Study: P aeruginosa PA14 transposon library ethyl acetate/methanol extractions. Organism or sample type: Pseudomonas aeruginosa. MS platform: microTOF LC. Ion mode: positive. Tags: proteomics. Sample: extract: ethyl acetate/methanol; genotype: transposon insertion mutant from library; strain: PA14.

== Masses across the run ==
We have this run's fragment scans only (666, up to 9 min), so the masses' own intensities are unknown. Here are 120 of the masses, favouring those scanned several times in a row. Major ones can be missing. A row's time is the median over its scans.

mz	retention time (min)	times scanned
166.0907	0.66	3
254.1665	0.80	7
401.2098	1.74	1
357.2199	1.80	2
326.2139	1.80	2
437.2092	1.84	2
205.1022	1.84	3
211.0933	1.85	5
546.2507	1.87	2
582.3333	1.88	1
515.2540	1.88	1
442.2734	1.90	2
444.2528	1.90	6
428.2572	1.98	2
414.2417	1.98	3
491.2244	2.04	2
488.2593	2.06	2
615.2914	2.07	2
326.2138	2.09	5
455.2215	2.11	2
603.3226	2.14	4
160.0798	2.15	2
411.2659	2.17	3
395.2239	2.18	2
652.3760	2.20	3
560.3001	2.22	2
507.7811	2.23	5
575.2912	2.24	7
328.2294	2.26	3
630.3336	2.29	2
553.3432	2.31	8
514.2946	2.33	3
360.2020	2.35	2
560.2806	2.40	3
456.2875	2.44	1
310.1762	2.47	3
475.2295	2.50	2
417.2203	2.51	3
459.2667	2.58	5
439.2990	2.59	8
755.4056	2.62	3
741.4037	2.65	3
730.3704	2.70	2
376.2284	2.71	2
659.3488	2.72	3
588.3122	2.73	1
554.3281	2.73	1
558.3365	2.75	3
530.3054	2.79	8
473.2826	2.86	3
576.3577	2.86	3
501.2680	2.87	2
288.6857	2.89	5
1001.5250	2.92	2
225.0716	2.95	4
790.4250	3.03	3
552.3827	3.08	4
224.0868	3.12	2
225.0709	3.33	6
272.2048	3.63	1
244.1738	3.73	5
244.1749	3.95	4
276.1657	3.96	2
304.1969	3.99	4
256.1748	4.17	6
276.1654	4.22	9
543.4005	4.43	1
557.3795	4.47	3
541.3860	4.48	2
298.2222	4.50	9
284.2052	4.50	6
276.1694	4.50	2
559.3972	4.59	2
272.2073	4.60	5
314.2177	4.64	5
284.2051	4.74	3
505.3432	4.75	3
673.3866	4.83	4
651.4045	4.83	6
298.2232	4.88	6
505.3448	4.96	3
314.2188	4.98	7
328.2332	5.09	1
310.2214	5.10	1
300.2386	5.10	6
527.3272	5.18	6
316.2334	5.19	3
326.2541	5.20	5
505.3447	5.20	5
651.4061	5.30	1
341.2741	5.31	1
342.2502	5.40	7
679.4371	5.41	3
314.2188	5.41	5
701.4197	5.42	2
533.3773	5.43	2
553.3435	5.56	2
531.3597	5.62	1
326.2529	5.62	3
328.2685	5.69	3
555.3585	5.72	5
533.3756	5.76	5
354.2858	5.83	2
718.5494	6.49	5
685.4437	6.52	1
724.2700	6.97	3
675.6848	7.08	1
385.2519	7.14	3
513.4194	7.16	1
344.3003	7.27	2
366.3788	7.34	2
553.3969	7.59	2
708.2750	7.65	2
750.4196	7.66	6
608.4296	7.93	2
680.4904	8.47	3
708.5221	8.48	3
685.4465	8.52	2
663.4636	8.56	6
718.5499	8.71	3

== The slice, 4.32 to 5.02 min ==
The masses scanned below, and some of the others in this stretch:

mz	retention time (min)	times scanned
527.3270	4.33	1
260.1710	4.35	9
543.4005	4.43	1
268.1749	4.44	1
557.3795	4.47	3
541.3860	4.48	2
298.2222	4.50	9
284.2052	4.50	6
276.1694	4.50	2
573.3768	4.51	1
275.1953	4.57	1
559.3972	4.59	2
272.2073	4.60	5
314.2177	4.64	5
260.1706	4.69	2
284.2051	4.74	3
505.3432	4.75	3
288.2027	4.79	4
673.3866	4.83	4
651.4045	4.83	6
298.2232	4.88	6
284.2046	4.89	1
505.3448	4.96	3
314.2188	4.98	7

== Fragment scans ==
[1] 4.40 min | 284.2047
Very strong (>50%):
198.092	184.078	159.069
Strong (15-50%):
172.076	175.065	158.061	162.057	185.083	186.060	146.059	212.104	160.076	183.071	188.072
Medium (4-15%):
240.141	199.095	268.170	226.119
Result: Tentative composition C19H26NO+. A better scan would help confirm this.
Annotated peaks:
268.170: C18H22NO+ (CH4 lost)
240.141: C16H18NO+ (C3H8 lost)
198.092: C13H12NO+ (C6H14 lost)
184.078: C12H10NO+
172.076: C11H10NO+
160.076: C10H10NO+
158.061: C10H8NO+
146.059: C9H8NO+

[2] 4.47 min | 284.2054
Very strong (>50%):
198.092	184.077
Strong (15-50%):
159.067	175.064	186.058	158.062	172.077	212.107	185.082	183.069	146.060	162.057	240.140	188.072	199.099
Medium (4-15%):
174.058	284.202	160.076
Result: Probably not a sample metabolite as such: calcium adduct ion, CaC15H32O2+. A better scan would help confirm this.

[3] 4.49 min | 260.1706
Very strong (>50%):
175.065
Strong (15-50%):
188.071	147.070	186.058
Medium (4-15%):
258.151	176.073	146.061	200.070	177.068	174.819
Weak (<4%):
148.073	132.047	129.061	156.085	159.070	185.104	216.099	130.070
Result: Probably not a sample metabolite as such: calcium adduct ion, CaC15H26N+. A better scan would help confirm this.

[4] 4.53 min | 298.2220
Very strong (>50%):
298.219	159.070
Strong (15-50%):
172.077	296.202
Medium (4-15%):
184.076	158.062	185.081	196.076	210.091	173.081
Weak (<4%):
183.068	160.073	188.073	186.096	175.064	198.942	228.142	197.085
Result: Tentatively CCCCCCCCC=CCc1cc(=O)c2ccccc2[nH]1 or a related isomer (C20H27NO, [M+H]+).

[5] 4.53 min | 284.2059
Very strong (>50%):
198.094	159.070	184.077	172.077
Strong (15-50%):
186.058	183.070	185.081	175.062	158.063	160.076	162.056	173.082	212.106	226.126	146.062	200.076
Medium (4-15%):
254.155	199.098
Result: Probably not a sample metabolite as such: calcium adduct ion, CaC15H32O2+. A better scan would help confirm this.

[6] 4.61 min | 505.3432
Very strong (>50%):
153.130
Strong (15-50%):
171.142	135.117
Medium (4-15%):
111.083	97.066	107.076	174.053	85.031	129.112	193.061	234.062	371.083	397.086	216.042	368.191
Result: Tentative composition C26H49O9+. A better scan would help confirm this. Much of the strong signal is not assigned to this ion.

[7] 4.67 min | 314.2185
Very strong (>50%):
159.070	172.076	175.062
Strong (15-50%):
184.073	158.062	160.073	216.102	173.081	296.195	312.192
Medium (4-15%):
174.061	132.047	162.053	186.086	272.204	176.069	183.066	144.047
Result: Probably not a sample metabolite as such: calcium adduct ion, CaC17H33NNa+.

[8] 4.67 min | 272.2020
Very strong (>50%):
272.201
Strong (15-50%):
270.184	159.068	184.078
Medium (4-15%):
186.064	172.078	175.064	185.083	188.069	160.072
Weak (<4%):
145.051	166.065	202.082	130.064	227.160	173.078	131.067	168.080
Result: Tentative composition C18H26NO+.

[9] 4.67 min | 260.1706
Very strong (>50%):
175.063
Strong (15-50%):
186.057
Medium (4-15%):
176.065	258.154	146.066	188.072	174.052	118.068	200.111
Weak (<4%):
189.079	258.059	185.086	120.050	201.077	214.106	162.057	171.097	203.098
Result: Probably not a sample metabolite as such: calcium adduct ion, CaC15H26N+. A better scan would help confirm this.

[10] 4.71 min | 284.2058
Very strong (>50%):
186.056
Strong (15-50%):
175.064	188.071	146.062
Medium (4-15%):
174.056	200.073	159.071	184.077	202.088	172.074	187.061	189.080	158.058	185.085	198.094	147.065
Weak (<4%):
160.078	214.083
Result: Probably not a sample metabolite as such: calcium adduct ion, CaC15H32O2+. A better scan would help confirm this.

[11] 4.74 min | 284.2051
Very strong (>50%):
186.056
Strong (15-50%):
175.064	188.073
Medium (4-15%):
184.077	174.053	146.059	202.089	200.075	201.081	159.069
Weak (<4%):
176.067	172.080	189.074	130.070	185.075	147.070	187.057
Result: Probably not a sample metabolite as such: calcium adduct ion, CaC13H30N3O+.

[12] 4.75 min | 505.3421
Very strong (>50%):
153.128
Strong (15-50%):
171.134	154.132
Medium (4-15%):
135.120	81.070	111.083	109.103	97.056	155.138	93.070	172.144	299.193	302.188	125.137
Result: Tentative composition C26H49O9+. A better scan would help confirm this.
Ranked candidates for C26H48O9 [M+H]+:
Rha-C10-C10, CCCCCCCC(CC(=O)O)OC(=O)CC(CCCCCCC)OC1OC(C)C(O)C(O)C1O: 0.20
CCCCCCCCCCCC(CC(=O)OC(CCC)CC(=O)O)OC1OC(C)C(O)C(O)C1O: 0.03
CCCCCCCCCCCC(CC(=O)O)OC(=O)CC(CCC)OC1OC(C)C(O)C(O)C1O: 0.03
something else: 0.74
Annotated peaks:
153.128: C10H17O+
109.103: C8H13+
93.070: C7H9+
81.070: C6H9+

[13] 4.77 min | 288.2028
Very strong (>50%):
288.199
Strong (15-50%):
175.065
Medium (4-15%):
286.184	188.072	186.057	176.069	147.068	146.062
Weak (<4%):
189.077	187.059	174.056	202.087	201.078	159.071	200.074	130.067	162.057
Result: Probably not a sample metabolite as such: calcium adduct ion, CaC17H30N+.

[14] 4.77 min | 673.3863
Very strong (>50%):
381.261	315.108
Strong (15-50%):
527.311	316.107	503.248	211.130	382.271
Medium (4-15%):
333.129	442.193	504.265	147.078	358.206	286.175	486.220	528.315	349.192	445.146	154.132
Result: Tentative composition C32H58NaO13+. A better scan would help confirm this.
Ranked candidates for C32H58O13 [M+Na]+:
Rha-Rha-C10-C10, CCCCCCCC(CC(=O)O)OC(=O)CC(CCCCCCC)OC1OC(C)C(O)C(O)C1OC1OC(C)C(O)C(O)C1O: 0.24
CCCCCCCC(CC(=O)O)OC(=O)CC(CCCCCCC)OC1(OC2OC(C)C(O)C(O)C2O)COC(C)C(O)C1O: 0.08
CCCCCCCC(CC(=O)O)OC(=O)CC(CCCCCCC)OC1OC(C)C(O)C(OC2OC(C)C(O)C(O)C2O)C1O: 0.05
CCCCCC(C)C(CC(=O)O)OC(=O)CC(OC1OC(C)C(O)C(O)C1OC1OC(C)C(O)C(O)C1O)C(C)CCCCC: 0.04
something else: 0.59
Annotated peaks:
527.311: C24H47O12+
211.130: C10H20NaO3+
147.078: C8H12NaO+

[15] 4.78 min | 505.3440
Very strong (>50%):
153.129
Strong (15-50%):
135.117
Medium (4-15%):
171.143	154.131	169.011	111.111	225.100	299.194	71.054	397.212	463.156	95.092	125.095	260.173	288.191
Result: [M+H]+ of C26H48O9; probably Rha-C10-C10, CCCCCCCC(CC(=O)O)OC(=O)CC(CCCCCCC)OC1OC(C)C(O)C(O)C1O or a near isomer. Much of the strong signal is not assigned to this ion.

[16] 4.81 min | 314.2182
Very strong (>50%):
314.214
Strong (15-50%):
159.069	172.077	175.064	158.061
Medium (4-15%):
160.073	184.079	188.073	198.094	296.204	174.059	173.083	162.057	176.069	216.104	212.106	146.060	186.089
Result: Probably not a sample metabolite as such: calcium adduct ion, CaC17H33NNa+.

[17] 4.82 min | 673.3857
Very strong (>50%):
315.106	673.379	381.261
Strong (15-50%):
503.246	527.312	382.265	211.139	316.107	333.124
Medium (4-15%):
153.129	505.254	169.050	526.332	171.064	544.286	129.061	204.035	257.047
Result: Tentative composition C32H58NaO13+. A better scan would help confirm this.
Ranked candidates for C32H58O13 [M+Na]+:
Rha-Rha-C10-C10, CCCCCCCC(CC(=O)O)OC(=O)CC(CCCCCCC)OC1OC(C)C(O)C(O)C1OC1OC(C)C(O)C(O)C1O: 0.24
CCCCCCCC(CC(=O)O)OC(=O)CC(CCCCCCC)OC1OC(C)C(O)C(OC2OC(C)C(O)C(O)C2O)C1O: 0.06
CCCCCC(C)C(CC(=O)O)OC(=O)CC(OC1OC(C)C(O)C(O)C1OC1OC(C)C(O)C(O)C1O)C(C)CCCCC: 0.05
something else: 0.65
Annotated peaks:
673.379: C32H58NaO13+ (precursor)
527.312: C24H47O12+
169.050: C8H9O4+

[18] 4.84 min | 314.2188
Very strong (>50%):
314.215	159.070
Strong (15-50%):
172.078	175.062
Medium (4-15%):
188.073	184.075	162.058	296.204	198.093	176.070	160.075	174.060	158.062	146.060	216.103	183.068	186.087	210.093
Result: Probably not a sample metabolite as such: calcium adduct ion, CaC17H33NNa+.

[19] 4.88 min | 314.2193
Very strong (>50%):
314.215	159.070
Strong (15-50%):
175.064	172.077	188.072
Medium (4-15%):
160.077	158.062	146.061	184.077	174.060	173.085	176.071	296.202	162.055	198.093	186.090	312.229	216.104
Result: Probably not a sample metabolite as such: calcium adduct ion, CaC17H33NNa+.

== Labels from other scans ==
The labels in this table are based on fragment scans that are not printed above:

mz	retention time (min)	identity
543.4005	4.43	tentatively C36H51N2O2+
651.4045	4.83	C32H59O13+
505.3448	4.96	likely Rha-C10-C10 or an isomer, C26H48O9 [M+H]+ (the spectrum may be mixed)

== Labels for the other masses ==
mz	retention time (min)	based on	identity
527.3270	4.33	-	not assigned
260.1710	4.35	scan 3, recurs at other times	probably a calcium adduct ion (perhaps background, or a peak's tail)
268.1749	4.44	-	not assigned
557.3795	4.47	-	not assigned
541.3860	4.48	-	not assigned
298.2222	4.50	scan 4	tentatively CCCCCCCCC=CCc1cc(=O)c2ccccc2[nH]1 or an isomer, C20H27NO [M+H]+
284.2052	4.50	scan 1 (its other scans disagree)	tentatively C19H26NO+
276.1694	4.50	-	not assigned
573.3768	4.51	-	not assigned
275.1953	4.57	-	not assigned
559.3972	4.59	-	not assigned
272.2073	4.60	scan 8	tentatively C18H26NO+
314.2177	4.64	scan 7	probably a calcium adduct ion
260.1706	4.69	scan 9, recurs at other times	probably a calcium adduct ion (perhaps background, or a peak's tail)
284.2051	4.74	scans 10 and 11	probably a calcium adduct ion
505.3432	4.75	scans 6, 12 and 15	likely Rha-C10-C10 or an isomer, C26H48O9 [M+H]+ (the spectrum may be mixed)
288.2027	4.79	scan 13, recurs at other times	probably a calcium adduct ion (perhaps background, or a peak's tail)
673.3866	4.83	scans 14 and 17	tentatively C32H58NaO13+
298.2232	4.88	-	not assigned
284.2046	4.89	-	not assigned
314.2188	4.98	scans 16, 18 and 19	probably a calcium adduct ion